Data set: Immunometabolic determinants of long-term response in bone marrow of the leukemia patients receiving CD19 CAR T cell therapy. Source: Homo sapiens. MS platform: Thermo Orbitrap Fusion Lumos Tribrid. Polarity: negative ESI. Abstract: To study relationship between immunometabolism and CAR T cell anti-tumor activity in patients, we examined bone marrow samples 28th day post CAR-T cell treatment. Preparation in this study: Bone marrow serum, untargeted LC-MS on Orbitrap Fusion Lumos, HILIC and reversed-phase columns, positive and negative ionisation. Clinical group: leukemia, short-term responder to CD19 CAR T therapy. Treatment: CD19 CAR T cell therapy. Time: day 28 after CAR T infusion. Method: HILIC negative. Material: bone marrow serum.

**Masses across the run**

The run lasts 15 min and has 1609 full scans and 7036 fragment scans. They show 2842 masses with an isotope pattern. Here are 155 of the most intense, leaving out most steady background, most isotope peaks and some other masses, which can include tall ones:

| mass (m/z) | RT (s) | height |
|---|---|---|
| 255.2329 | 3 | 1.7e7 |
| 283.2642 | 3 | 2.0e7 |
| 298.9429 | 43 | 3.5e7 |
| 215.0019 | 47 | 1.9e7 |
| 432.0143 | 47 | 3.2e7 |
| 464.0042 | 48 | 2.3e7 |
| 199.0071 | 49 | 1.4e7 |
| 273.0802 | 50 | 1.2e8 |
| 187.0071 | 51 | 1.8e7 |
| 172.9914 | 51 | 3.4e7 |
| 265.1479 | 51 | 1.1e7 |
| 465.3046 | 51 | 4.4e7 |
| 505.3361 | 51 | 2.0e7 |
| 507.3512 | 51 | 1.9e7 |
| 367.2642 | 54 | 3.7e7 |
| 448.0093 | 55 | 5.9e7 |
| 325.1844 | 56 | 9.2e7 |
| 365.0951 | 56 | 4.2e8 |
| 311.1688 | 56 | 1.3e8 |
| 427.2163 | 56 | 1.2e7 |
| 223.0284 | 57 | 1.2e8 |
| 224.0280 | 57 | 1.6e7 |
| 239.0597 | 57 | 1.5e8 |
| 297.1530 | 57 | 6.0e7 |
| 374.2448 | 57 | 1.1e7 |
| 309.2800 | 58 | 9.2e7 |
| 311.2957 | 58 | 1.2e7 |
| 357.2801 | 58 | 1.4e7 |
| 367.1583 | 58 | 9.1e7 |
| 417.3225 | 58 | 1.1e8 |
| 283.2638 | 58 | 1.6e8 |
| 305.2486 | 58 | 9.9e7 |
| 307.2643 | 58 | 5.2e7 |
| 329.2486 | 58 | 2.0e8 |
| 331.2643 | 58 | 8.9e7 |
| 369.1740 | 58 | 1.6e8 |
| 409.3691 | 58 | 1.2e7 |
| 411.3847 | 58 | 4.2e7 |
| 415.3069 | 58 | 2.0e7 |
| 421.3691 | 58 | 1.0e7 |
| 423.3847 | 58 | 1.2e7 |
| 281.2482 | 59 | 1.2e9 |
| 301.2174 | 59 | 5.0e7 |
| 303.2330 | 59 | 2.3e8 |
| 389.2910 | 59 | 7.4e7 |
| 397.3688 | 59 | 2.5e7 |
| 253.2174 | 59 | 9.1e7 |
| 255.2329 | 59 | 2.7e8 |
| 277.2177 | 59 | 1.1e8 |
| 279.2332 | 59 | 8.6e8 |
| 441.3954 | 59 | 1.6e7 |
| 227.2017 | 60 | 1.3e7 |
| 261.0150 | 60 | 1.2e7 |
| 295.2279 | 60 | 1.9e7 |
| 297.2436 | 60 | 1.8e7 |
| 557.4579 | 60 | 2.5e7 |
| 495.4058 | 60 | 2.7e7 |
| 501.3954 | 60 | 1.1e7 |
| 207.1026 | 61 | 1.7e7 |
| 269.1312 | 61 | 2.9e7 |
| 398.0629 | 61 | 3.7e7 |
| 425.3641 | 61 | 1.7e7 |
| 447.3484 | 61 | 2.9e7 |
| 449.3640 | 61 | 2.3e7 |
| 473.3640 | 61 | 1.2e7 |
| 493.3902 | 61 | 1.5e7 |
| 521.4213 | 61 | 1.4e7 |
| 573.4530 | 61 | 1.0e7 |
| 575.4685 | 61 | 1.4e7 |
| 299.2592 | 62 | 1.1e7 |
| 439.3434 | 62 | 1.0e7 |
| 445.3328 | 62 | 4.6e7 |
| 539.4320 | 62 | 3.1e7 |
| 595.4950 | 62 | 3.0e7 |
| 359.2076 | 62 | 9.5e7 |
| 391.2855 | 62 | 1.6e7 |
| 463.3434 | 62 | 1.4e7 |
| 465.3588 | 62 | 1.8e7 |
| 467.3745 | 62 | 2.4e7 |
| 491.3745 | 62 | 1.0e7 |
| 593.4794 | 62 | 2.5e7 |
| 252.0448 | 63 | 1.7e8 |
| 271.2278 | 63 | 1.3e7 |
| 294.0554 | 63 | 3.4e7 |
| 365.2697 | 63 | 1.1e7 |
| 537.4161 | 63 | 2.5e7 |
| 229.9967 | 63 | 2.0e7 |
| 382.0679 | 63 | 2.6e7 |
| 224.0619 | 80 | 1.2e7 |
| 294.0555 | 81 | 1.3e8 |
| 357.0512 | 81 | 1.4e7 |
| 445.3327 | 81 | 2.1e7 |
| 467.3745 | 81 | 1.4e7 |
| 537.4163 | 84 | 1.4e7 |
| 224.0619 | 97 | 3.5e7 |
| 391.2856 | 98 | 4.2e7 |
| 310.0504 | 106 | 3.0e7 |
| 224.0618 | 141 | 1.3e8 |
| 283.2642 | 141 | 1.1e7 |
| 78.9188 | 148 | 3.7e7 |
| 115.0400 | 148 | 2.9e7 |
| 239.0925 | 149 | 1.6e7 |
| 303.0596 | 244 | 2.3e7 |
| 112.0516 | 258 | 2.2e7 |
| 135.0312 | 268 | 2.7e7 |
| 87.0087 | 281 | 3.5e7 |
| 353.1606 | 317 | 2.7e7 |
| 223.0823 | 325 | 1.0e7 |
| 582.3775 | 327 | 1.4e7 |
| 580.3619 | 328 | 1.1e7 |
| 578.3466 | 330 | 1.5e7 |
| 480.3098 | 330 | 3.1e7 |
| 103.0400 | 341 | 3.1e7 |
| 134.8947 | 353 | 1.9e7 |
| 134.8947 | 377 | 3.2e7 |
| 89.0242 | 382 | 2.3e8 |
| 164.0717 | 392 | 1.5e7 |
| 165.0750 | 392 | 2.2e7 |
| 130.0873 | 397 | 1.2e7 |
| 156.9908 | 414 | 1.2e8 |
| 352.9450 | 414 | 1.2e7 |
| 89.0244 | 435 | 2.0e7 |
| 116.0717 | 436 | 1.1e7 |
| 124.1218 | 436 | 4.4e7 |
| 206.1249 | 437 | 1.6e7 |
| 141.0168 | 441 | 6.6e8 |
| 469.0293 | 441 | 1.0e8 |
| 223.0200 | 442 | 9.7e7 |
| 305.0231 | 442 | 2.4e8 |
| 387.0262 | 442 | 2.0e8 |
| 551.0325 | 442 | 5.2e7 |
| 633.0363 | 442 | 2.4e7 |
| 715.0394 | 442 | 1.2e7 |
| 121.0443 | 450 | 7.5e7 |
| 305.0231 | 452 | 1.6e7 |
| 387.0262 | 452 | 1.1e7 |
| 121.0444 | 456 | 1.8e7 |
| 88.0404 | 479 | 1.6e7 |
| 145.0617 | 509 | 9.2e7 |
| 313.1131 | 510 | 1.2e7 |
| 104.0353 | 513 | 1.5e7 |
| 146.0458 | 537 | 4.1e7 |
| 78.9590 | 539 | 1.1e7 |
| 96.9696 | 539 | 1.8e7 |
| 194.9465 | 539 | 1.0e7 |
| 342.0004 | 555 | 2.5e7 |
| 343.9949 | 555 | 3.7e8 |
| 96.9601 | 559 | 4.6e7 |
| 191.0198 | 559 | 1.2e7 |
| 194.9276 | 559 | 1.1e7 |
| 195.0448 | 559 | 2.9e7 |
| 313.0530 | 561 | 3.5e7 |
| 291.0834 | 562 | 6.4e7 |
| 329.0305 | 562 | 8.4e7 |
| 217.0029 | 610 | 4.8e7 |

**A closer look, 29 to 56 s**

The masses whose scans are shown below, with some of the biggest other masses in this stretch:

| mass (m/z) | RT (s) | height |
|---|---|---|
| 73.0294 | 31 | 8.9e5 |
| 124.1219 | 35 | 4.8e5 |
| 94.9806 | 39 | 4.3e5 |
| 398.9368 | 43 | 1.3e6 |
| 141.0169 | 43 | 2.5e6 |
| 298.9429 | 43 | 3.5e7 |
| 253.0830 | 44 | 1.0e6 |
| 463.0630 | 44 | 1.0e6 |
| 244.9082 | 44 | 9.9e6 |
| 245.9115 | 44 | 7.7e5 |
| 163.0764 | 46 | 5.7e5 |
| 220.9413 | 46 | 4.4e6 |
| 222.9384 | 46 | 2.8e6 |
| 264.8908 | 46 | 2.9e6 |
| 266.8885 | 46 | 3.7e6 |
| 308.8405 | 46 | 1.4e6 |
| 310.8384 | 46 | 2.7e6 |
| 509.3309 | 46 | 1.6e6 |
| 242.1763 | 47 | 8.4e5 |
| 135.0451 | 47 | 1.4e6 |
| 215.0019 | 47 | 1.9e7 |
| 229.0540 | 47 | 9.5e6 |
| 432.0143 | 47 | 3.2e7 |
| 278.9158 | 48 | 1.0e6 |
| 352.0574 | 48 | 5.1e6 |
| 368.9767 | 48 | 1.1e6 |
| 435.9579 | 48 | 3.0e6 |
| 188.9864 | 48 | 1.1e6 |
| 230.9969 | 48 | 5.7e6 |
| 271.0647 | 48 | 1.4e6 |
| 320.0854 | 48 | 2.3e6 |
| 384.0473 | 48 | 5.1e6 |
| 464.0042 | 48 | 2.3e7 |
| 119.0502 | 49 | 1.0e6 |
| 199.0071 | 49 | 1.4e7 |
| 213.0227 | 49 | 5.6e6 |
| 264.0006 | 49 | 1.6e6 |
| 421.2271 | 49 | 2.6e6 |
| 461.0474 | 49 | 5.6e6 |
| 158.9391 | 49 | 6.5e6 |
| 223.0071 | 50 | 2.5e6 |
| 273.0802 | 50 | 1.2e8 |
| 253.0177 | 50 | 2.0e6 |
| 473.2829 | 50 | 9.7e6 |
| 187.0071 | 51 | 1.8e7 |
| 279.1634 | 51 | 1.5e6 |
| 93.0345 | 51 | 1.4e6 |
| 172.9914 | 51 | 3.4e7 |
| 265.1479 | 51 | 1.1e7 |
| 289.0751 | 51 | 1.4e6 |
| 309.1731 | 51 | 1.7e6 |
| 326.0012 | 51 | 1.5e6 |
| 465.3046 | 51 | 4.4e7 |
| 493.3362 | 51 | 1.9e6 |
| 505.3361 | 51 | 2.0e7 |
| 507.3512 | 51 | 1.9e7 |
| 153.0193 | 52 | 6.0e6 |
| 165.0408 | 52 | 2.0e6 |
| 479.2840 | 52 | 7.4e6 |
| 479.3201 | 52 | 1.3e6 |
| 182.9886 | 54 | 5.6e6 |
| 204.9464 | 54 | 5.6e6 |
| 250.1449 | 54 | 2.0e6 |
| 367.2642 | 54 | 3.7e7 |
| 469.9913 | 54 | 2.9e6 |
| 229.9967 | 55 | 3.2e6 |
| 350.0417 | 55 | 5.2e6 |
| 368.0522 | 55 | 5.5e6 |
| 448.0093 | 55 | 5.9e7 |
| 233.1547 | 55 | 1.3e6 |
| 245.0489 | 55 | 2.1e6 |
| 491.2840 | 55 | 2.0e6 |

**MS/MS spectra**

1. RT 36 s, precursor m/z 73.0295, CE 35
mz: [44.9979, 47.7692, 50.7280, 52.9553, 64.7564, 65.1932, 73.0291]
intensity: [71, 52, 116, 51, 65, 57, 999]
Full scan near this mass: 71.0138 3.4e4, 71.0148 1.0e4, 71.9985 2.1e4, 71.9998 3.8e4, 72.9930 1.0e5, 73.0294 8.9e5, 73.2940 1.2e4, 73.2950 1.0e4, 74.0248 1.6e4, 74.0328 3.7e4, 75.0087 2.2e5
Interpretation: Ion formula C3H5O2-; adduct and structure open. A better scan would help confirm this.

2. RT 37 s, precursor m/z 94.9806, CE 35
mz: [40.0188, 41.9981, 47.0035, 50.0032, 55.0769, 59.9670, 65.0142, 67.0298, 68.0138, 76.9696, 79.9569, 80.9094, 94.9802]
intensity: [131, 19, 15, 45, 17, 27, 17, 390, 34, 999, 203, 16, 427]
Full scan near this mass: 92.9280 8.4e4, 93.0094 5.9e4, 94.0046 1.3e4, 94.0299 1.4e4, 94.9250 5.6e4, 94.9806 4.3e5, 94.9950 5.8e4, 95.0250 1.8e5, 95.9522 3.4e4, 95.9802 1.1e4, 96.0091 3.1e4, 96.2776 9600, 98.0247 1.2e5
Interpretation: Likely inorganic or metal-containing ion. Confidence 0.80.

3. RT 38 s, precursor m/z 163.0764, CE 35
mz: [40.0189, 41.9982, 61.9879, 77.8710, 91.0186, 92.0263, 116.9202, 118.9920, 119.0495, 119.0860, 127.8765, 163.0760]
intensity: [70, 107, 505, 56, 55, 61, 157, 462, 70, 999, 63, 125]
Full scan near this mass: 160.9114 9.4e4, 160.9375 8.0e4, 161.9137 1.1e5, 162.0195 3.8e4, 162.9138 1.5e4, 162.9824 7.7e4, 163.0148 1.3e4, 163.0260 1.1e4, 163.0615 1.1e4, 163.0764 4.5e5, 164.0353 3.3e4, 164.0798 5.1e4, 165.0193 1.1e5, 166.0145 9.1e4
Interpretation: Ion formula C10H11O2-; adduct and structure open. Much of the strong signal is not assigned to this ion.

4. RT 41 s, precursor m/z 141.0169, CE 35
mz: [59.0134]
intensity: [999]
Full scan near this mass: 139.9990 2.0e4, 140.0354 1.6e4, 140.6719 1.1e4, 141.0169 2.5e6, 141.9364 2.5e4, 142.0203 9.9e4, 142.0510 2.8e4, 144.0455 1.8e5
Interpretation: Ion formula C4H6NaO4-; adduct and structure open. This ion alone may not settle the call. Confidence 0.92.
Fragment ions: 59.0134 C2H3O2-

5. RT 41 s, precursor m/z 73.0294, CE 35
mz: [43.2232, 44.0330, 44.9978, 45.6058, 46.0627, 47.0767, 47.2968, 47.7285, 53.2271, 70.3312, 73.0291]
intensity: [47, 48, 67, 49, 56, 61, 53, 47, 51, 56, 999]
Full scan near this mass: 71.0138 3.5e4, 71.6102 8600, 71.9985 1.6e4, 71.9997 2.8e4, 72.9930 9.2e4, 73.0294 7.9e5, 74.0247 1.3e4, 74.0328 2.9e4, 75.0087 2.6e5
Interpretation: Ion formula C3H5O2-; adduct and structure open.

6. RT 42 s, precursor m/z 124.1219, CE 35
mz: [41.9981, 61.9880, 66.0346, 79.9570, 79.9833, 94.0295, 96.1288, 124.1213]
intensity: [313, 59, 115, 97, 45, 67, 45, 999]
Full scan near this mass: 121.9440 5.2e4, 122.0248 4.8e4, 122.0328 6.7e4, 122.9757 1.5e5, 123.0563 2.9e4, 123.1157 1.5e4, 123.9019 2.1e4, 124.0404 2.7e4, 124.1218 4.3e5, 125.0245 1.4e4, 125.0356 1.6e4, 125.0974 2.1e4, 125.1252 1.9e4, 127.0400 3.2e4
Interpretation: No confident match or formula.

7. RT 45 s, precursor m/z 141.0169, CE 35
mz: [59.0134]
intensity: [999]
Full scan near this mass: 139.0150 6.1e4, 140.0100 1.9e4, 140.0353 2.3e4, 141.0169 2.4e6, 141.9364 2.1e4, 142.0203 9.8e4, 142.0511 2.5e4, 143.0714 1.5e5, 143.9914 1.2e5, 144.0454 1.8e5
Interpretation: Ion formula C4H6NaO4-; adduct and structure open. This ion alone may not settle the call. Confidence 0.93.
Fragment ions: 59.0134 C2H3O2-

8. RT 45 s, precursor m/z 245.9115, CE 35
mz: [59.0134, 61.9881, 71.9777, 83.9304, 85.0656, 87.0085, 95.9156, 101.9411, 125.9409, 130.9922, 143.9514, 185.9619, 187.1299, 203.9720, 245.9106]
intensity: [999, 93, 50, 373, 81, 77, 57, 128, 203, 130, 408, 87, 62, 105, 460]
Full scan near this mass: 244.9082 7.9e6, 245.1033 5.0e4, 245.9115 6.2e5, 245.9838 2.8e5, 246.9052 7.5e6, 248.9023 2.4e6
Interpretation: Ion formula C8Cl3N2O-; adduct and structure open. What was isolated is the M+1 isotope of that ion.

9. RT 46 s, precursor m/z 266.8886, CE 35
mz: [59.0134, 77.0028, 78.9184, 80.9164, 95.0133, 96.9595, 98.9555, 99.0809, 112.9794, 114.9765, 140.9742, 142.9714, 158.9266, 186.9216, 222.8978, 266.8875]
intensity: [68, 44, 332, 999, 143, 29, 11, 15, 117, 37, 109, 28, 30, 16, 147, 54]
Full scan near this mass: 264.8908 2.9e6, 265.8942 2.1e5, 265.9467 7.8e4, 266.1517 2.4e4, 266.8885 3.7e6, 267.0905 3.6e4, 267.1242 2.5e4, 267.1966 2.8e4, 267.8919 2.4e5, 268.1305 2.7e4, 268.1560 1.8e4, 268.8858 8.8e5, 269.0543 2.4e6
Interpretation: Likely inorganic or metal-containing ion. Confidence 0.80.

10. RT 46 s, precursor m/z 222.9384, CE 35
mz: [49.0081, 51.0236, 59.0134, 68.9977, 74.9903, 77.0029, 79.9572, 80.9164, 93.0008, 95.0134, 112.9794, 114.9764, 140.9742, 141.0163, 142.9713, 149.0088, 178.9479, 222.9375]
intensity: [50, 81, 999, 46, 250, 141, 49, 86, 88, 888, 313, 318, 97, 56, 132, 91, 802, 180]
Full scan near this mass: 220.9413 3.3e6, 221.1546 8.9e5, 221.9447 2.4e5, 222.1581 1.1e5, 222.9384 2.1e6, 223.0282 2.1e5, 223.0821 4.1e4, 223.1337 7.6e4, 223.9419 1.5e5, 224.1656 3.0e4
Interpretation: Ion formula C7H3Cl2O4-; adduct and structure open. What was isolated is the M+2 isotope of that ion.

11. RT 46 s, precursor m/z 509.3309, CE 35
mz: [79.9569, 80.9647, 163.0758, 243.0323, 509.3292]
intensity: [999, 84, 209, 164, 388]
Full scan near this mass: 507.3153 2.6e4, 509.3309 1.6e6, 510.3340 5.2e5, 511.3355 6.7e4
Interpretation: Likely formula C29H50O5S ([M-H]-, ion C29H49O5S-). Confidence 0.87.
Fragment ions: 509.3292 precursor; 243.0323 C10H11O5S-; 163.0758 C10H11O2-; 80.9647 HO3S-
Structure candidates for C29H50O5S [M-H]-, most likely first: 21% Cc1c(C)c2c(c(C)c1OS(=O)(=O)O)CCC(C)(CCCC(C)CCCC(C)CCCC(C)C)O2 (in silico); 79% other

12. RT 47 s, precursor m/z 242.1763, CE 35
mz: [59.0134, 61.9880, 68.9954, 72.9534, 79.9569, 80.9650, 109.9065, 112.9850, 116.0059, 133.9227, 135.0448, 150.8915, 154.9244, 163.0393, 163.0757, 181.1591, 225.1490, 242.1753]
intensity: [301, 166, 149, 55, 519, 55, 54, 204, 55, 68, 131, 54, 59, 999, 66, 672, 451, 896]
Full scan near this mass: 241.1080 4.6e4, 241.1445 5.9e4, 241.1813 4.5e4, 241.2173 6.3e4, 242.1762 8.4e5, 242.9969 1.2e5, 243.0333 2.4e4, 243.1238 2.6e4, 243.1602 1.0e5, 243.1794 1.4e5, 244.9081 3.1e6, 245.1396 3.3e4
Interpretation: Tentative composition C13H24NO3-.

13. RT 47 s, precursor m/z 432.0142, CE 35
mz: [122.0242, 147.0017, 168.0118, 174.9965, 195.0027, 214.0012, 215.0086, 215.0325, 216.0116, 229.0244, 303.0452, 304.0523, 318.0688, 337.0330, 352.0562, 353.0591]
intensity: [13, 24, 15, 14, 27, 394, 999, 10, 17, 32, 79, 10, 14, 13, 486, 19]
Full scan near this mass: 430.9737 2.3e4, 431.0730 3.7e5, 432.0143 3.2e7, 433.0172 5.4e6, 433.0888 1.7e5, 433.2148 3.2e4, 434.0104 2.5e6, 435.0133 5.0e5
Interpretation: Likely formula C15H13F2N3O6S2 ([M-H]-, ion C15H12F2N3O6S2-). Confidence 0.90.
Fragment ions: 352.0562 C15H12F2N3O3S-
Structure candidates for C15H13F2N3O6S2 [M-H]-, most likely first: 16% COc1c(OS(=O)(=O)O)ccnc1CSc1nc2ccc(OC(F)F)cc2[nH]1 (in silico); 84% other

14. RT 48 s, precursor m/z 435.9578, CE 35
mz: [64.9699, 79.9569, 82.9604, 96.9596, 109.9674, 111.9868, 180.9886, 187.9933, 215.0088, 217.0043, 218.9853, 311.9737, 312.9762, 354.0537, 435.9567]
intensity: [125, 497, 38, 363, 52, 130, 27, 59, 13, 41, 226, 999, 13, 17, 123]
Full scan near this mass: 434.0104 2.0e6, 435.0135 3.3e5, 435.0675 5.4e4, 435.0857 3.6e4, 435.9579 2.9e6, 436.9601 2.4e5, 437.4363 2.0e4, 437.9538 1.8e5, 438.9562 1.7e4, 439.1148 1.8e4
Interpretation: Likely inorganic or metal-containing ion. Confidence 0.80.

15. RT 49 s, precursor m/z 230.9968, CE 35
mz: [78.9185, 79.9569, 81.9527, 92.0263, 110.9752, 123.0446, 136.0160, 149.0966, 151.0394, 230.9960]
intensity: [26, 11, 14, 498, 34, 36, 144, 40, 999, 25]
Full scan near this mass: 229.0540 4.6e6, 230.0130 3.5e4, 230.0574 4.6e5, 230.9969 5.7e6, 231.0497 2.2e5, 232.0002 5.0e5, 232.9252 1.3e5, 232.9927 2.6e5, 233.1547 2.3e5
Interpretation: Tentatively methyl-4-hydroxybenzoate O-sulfate, COC(=O)c1ccc(OS(=O)(=O)O)cc1 or a related isomer (C8H8O6S, [M-H]-). Confidence 0.51.
Fragment ions: 230.9960 precursor; 151.0394 C8H7O3-; 136.0160 C7H4O3-•; 92.0263 C6H4O-•
Structure candidates for C8H8O6S [M-H]-, most likely first: 45% methyl-4-hydroxybenzoate O-sulfate, COC(=O)c1ccc(OS(=O)(=O)O)cc1; 4% Vanillin-4-sulfate, COc1cc(C=O)ccc1OS(=O)(=O)O; 3% COC(=O)c1cccc(OS(=O)(=O)O)c1 (in silico); 48% other

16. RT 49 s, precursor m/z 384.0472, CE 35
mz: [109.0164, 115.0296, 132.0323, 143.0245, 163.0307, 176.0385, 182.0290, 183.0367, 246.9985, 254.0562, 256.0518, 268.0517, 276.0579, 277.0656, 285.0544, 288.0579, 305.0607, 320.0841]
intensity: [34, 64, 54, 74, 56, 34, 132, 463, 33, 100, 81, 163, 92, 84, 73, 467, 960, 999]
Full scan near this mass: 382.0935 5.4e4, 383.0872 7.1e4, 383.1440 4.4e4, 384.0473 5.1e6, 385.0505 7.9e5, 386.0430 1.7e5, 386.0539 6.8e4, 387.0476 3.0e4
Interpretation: Ranked ion formulas (unconfirmed): C15H12F2N3O5S- 0.32.

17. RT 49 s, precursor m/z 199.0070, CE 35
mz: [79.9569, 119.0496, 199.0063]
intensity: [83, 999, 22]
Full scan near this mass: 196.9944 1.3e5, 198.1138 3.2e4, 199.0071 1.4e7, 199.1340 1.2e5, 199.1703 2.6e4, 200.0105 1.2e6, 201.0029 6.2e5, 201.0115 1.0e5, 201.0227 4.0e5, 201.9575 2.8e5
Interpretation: Likely formula C8H8O4S ([M-H]-, ion C8H7O4S-). Confidence 1.00.
Fragment ions: 199.0063 precursor; 119.0496 C8H7O-
Structure candidates for C8H8O4S [M-H]-, most likely first: 18% 4-vinylphenol sulfate, C=Cc1ccc(OS(=O)(=O)O)cc1; 5% (3-ethenylphenyl)oxidanesulfonic acid, C=Cc1cccc(OS(=O)(=O)O)c1; 77% other

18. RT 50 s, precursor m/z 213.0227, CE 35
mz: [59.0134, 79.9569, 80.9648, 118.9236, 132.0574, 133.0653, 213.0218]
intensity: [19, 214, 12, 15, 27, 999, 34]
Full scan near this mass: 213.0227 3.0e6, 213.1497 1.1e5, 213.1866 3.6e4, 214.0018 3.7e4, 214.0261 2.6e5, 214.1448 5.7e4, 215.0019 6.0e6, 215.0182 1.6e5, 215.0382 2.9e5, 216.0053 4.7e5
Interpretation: Likely formula C9H10O4S ([M-H]-, ion C9H9O4S-). Confidence 1.00.
Fragment ions: 213.0218 precursor; 133.0653 C9H9O-
Structure candidates for C9H10O4S [M-H]-, most likely first: 13% (4-prop-1-enylphenyl) hydrogen sulfate, CC=Cc1ccc(OS(=O)(=O)O)cc1 (in silico); 87% other

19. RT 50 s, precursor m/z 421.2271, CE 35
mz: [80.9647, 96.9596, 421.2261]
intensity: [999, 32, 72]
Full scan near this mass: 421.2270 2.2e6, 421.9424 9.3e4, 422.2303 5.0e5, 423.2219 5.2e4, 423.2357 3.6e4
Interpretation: Likely formula C20H38O7S ([M-H]-, ion C20H37O7S-). Confidence 0.99. Likely class: Fatty Acyls.
Fragment ions: 421.2261 precursor; 80.9647 HO3S-

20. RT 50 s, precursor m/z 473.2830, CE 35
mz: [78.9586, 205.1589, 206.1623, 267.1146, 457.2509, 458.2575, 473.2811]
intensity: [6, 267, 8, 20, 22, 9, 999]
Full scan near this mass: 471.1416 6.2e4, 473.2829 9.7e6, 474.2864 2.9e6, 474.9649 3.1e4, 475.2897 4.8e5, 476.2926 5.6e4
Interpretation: Likely formula C28H43O4P ([M-H]-, ion C28H42O4P-). Confidence 0.97.
Fragment ions: 473.2811 precursor; 267.1146 C14H20O3P-; 205.1589 C14H21O-
Structure candidates for C28H43O4P [M-H]-, most likely first: 44% bis(2,4-ditert-butylphenyl) hydrogen phosphate, CC(C)(C)c1ccc(OP(=O)(O)Oc2ccc(C(C)(C)C)cc2C(C)(C)C)c(C(C)(C)C)c1; 11% bis(3,5-ditert-butyl-4-hydroxyphenyl)phosphinic acid, CC(C)(C)c1cc(P(=O)(O)c2cc(C(C)(C)C)c(O)c(C(C)(C)C)c2)cc(C(C)(C)C)c1O; 4% bis(3,5-ditert-butylphenyl) hydrogen phosphate, CC(C)(C)c1cc(OP(=O)(O)Oc2cc(C(C)(C)C)cc(C(C)(C)C)c2)cc(C(C)(C)C)c1; 41% other

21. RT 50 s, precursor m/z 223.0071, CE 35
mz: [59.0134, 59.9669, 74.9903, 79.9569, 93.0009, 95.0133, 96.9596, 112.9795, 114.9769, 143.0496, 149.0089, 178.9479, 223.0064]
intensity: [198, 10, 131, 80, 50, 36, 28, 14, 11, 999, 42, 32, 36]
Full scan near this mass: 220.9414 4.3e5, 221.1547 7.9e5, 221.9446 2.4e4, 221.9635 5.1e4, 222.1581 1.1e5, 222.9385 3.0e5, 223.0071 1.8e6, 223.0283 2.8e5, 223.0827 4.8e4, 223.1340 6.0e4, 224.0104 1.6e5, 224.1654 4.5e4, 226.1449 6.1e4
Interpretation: Likely formula C10H8O4S ([M-H]-, ion C10H7O4S-). Confidence 1.00.
Fragment ions: 223.0064 precursor; 143.0496 C10H7O-; 74.9903 C2H3OS-; 59.0134 C2H3O2-
Structure candidates for C10H8O4S [M-H]-, most likely first: 10% 2-naphthyl sulfate, O=S(=O)(O)Oc1ccc2ccccc2c1; 7% naphthalen-1-yl hydrogen sulfate, O=S(=O)(O)Oc1cccc2ccccc12; 83% other

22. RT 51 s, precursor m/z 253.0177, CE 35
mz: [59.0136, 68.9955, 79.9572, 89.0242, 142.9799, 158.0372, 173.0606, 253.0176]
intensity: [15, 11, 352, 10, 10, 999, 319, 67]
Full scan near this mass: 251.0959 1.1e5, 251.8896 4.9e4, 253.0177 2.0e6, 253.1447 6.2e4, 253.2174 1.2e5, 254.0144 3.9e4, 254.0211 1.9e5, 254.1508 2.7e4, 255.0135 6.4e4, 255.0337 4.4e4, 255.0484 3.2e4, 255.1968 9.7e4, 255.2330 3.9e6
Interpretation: Likely formula C11H10O5S ([M-H]-, ion C11H9O5S-). Confidence 1.00.
Fragment ions: 253.0176 precursor; 173.0606 C11H9O2-; 158.0372 C10H6O2-•

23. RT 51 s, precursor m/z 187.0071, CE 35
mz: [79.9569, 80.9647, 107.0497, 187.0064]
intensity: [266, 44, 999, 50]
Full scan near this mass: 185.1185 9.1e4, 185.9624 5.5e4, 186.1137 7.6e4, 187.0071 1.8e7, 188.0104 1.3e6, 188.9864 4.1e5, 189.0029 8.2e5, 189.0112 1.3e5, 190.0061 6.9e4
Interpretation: Likely formula C7H8O4S ([M-H]-, ion C7H7O4S-). Confidence 1.00.
Fragment ions: 187.0064 precursor; 107.0497 C7H7O-; 80.9647 HO3S-
Structure candidates for C7H8O4S [M-H]-, most likely first: 47% p-Cresol sulfate, Cc1ccc(OS(=O)(=O)O)cc1; 5% o-cresol sulfate, Cc1ccccc1OS(=O)(=O)O; 48% other

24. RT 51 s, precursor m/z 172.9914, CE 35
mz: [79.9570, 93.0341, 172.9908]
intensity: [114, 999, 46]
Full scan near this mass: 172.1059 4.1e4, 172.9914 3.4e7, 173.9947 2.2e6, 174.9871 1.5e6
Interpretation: [M-H]- of C6H6O4S: Phenylsulfate, O=S(=O)(O)Oc1ccccc1. Confidence 0.94. Likely class: Organic sulfuric acids and derivatives.
Fragment ions: 172.9908 precursor; 93.0341 C6H5O- (*Oc1ccccc1)
Structure candidates for C6H6O4S [M-H]-, most likely first: 94% Phenylsulfate, O=S(=O)(O)Oc1ccccc1; 6% other

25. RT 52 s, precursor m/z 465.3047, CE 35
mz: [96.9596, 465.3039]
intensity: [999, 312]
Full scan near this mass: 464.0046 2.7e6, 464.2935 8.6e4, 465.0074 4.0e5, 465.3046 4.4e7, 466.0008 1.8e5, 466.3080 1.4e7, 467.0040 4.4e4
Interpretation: Tentatively cholesterol sulfate, CC(C)CCCC(C)C1CCC2C3CC=C4CC(OS(=O)(=O)O)CCC4(C)C3CCC12C or a related isomer (C27H46O4S, [M-H]-). A better scan would help confirm this. Confidence 0.60.
Fragment ions: 465.3039 precursor; 96.9596 HO4S-
Structure candidates for C27H46O4S [M-H]-, most likely first: 39% cholesterol sulfate, CC(C)CCCC(C)C1CCC2C3CC=C4CC(OS(=O)(=O)O)CCC4(C)C3CCC12C; 3% 5a-cholest-7-en-3b-ol sulfate, CC(C)CCCC(C)C1CCC2C3=CCC4CC(OS(=O)(=O)O)CCC4(C)C3CCC21C; 3% CC(C)CCCC(C)C1CCC2C3CC=C4C(OS(=O)(=O)O)CCCC4(C)C3CCC12C; 55% other

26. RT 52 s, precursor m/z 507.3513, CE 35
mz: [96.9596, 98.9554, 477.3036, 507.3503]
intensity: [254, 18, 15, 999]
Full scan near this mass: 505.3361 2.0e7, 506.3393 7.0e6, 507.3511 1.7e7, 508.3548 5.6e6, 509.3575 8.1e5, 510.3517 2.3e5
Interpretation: Tentative composition C30H51O4S-. Confidence 0.83.
Fragment ions: 507.3503 precursor; 96.9596 HO4S-

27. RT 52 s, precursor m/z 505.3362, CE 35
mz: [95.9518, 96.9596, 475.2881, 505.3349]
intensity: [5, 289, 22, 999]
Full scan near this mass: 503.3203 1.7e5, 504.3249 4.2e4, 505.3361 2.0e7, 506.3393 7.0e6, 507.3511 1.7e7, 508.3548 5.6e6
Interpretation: Likely formula C30H50O4S ([M-H]-, ion C30H49O4S-). Confidence 0.88.
Fragment ions: 505.3349 precursor; 96.9596 HO4S-

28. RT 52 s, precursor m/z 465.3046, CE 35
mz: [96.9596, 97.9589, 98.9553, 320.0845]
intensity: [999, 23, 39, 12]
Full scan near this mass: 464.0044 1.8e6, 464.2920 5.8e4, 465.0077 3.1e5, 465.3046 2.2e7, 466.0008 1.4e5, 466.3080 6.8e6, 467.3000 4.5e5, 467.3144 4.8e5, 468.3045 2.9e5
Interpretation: [M-H]- of C27H46O4S; best candidate, uncertain: cholesterol sulfate, CC(C)CCCC(C)C1CCC2C3CC=C4CC(OS(=O)(=O)O)CCC4(C)C3CCC12C. Confidence 0.52.
Fragment ions: 96.9596 HO4S-
Structure candidates for C27H46O4S [M-H]-, most likely first: 52% cholesterol sulfate, CC(C)CCCC(C)C1CCC2C3CC=C4CC(OS(=O)(=O)O)CCC4(C)C3CCC12C; 48% other

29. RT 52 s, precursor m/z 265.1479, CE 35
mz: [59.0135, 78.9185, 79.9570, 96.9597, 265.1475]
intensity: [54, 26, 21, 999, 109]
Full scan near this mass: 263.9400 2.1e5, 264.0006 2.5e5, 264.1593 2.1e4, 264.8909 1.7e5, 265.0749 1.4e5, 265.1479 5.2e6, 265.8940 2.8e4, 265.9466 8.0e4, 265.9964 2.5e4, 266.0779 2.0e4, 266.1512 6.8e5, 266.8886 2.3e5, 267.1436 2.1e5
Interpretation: Likely Dodecyl sulfate, CCCCCCCCCCCCOS(=O)(=O)O or a close isomer (C12H26O4S, [M-H]-). Confidence 0.80.
Fragment ions: 265.1475 precursor; 96.9597 HO4S-; 59.0135 C2H3O2-

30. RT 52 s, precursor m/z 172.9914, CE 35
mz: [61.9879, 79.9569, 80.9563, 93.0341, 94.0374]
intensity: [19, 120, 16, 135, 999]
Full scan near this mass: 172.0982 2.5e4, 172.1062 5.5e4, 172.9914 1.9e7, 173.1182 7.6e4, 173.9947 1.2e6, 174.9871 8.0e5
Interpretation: Ion formula C6H5O4S-; adduct and structure open. A better scan would help confirm this. Much of the strong signal is not assigned to this ion.

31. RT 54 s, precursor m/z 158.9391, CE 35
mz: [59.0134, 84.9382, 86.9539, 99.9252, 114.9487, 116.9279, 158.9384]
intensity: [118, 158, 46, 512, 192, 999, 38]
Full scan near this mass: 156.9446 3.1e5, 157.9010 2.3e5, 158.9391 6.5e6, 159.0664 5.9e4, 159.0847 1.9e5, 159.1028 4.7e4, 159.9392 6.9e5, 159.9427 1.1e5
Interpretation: Likely inorganic or metal-containing ion. Confidence 0.80.

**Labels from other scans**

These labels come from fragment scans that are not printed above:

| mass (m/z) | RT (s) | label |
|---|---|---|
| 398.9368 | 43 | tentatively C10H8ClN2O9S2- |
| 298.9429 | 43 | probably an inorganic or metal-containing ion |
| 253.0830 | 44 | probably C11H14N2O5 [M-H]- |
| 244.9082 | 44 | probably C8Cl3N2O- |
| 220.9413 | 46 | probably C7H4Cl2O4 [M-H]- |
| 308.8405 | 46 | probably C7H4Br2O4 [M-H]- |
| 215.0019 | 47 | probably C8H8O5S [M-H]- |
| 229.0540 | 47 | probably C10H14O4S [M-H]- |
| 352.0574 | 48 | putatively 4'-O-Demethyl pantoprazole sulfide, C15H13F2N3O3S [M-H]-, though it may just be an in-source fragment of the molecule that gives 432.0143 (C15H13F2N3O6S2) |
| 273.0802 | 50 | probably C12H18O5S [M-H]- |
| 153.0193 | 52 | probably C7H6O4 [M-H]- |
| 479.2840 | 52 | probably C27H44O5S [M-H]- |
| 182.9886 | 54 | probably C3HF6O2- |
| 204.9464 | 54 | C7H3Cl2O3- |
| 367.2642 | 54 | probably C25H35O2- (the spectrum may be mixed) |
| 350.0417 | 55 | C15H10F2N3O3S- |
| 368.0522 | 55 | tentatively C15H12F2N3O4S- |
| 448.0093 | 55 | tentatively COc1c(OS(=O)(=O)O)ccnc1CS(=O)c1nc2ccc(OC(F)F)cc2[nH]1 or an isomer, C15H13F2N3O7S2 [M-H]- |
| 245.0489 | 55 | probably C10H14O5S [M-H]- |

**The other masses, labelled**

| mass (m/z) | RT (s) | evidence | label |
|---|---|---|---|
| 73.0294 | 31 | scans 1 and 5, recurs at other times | probably C3H5O2- (perhaps background, or a peak's tail) |
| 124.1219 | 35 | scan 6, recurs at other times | unassigned (perhaps background, or a peak's tail) |
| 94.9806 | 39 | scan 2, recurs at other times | probably an inorganic or metal-containing ion (perhaps background, or a peak's tail) |
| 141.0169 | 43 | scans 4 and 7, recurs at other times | probably C4H6NaO4- (perhaps background, or a peak's tail) |
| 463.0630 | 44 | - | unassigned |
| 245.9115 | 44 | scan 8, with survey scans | probably an isotope peak of 244.9082 |
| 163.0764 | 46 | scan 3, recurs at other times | probably C10H11O2- (the spectrum may be mixed) (perhaps background, or a peak's tail) |
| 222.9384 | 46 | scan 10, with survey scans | probably an isotope peak of 220.9413 |
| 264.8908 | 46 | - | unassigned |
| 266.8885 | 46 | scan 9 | probably an inorganic or metal-containing ion |
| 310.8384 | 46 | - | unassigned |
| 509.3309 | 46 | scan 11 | probably C29H50O5S [M-H]- |
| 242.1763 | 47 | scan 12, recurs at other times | tentatively C13H24NO3- (perhaps background, or a peak's tail) |
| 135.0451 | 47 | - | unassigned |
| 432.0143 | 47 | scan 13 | probably C15H13F2N3O6S2 [M-H]- |
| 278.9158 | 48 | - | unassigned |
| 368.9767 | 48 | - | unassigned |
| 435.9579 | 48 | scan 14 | probably an inorganic or metal-containing ion |
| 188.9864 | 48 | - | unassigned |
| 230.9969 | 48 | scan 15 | tentatively methyl-4-hydroxybenzoate O-sulfate or an isomer, C8H8O6S [M-H]- |
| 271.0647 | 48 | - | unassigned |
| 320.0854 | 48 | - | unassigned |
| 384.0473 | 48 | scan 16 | unassigned |
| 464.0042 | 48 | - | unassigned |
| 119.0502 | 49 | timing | probably an in-source fragment of the molecule that gives 199.0071 (C8H8O4S) |
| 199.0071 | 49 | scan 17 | probably C8H8O4S [M-H]- |
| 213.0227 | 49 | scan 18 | probably C9H10O4S [M-H]- |
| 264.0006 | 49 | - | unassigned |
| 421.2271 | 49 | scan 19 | probably C20H38O7S [M-H]- |
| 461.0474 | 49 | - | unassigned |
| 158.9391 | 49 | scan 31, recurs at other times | probably an inorganic or metal-containing ion (perhaps background, or a peak's tail) |
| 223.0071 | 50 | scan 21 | probably C10H8O4S [M-H]- |
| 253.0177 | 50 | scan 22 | probably C11H10O5S [M-H]- |
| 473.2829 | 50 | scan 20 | probably C28H43O4P [M-H]- |
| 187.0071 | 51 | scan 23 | probably C7H8O4S [M-H]- |
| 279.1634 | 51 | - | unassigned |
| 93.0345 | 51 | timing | probably an in-source fragment of the molecule that gives 172.9914 (Phenylsulfate) |
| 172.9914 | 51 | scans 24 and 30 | Phenylsulfate, C6H6O4S [M-H]- |
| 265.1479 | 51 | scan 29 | likely Dodecyl sulfate or an isomer, C12H26O4S [M-H]-, usually a lab contaminant |
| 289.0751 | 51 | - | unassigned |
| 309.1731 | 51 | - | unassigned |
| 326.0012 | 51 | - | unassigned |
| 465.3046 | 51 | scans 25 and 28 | tentatively cholesterol sulfate or an isomer, C27H46O4S [M-H]- |
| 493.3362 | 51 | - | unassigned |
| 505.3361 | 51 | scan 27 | probably C30H50O4S [M-H]- |
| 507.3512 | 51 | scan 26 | tentatively C30H51O4S- |
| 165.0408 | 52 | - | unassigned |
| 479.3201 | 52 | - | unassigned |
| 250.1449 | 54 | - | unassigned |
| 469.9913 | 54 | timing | probably [M+Na-2H]- of the molecule that gives 448.0093 (C15H13F2N3O7S2) |
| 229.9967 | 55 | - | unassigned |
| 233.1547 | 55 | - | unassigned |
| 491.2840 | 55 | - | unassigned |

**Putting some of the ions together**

- At 49 s, 2 masses probably come from one molecule, C8H8O4S: 199.0071 [M-H]- and 119.0502 fragment.
- At 51 s, 2 masses probably come from one molecule, Phenylsulfate (C6H6O4S): 172.9914 [M-H]- and 93.0345 fragment.
- At 55 s, 2 masses probably come from one molecule, tentatively COc1c(OS(=O)(=O)O)ccnc1CS(=O)c1nc2ccc(OC(F)F)cc2[nH]1 or an isomer (C15H13F2N3O7S2): 448.0093 [M-H]- and 469.9913 [M+Na-2H]-.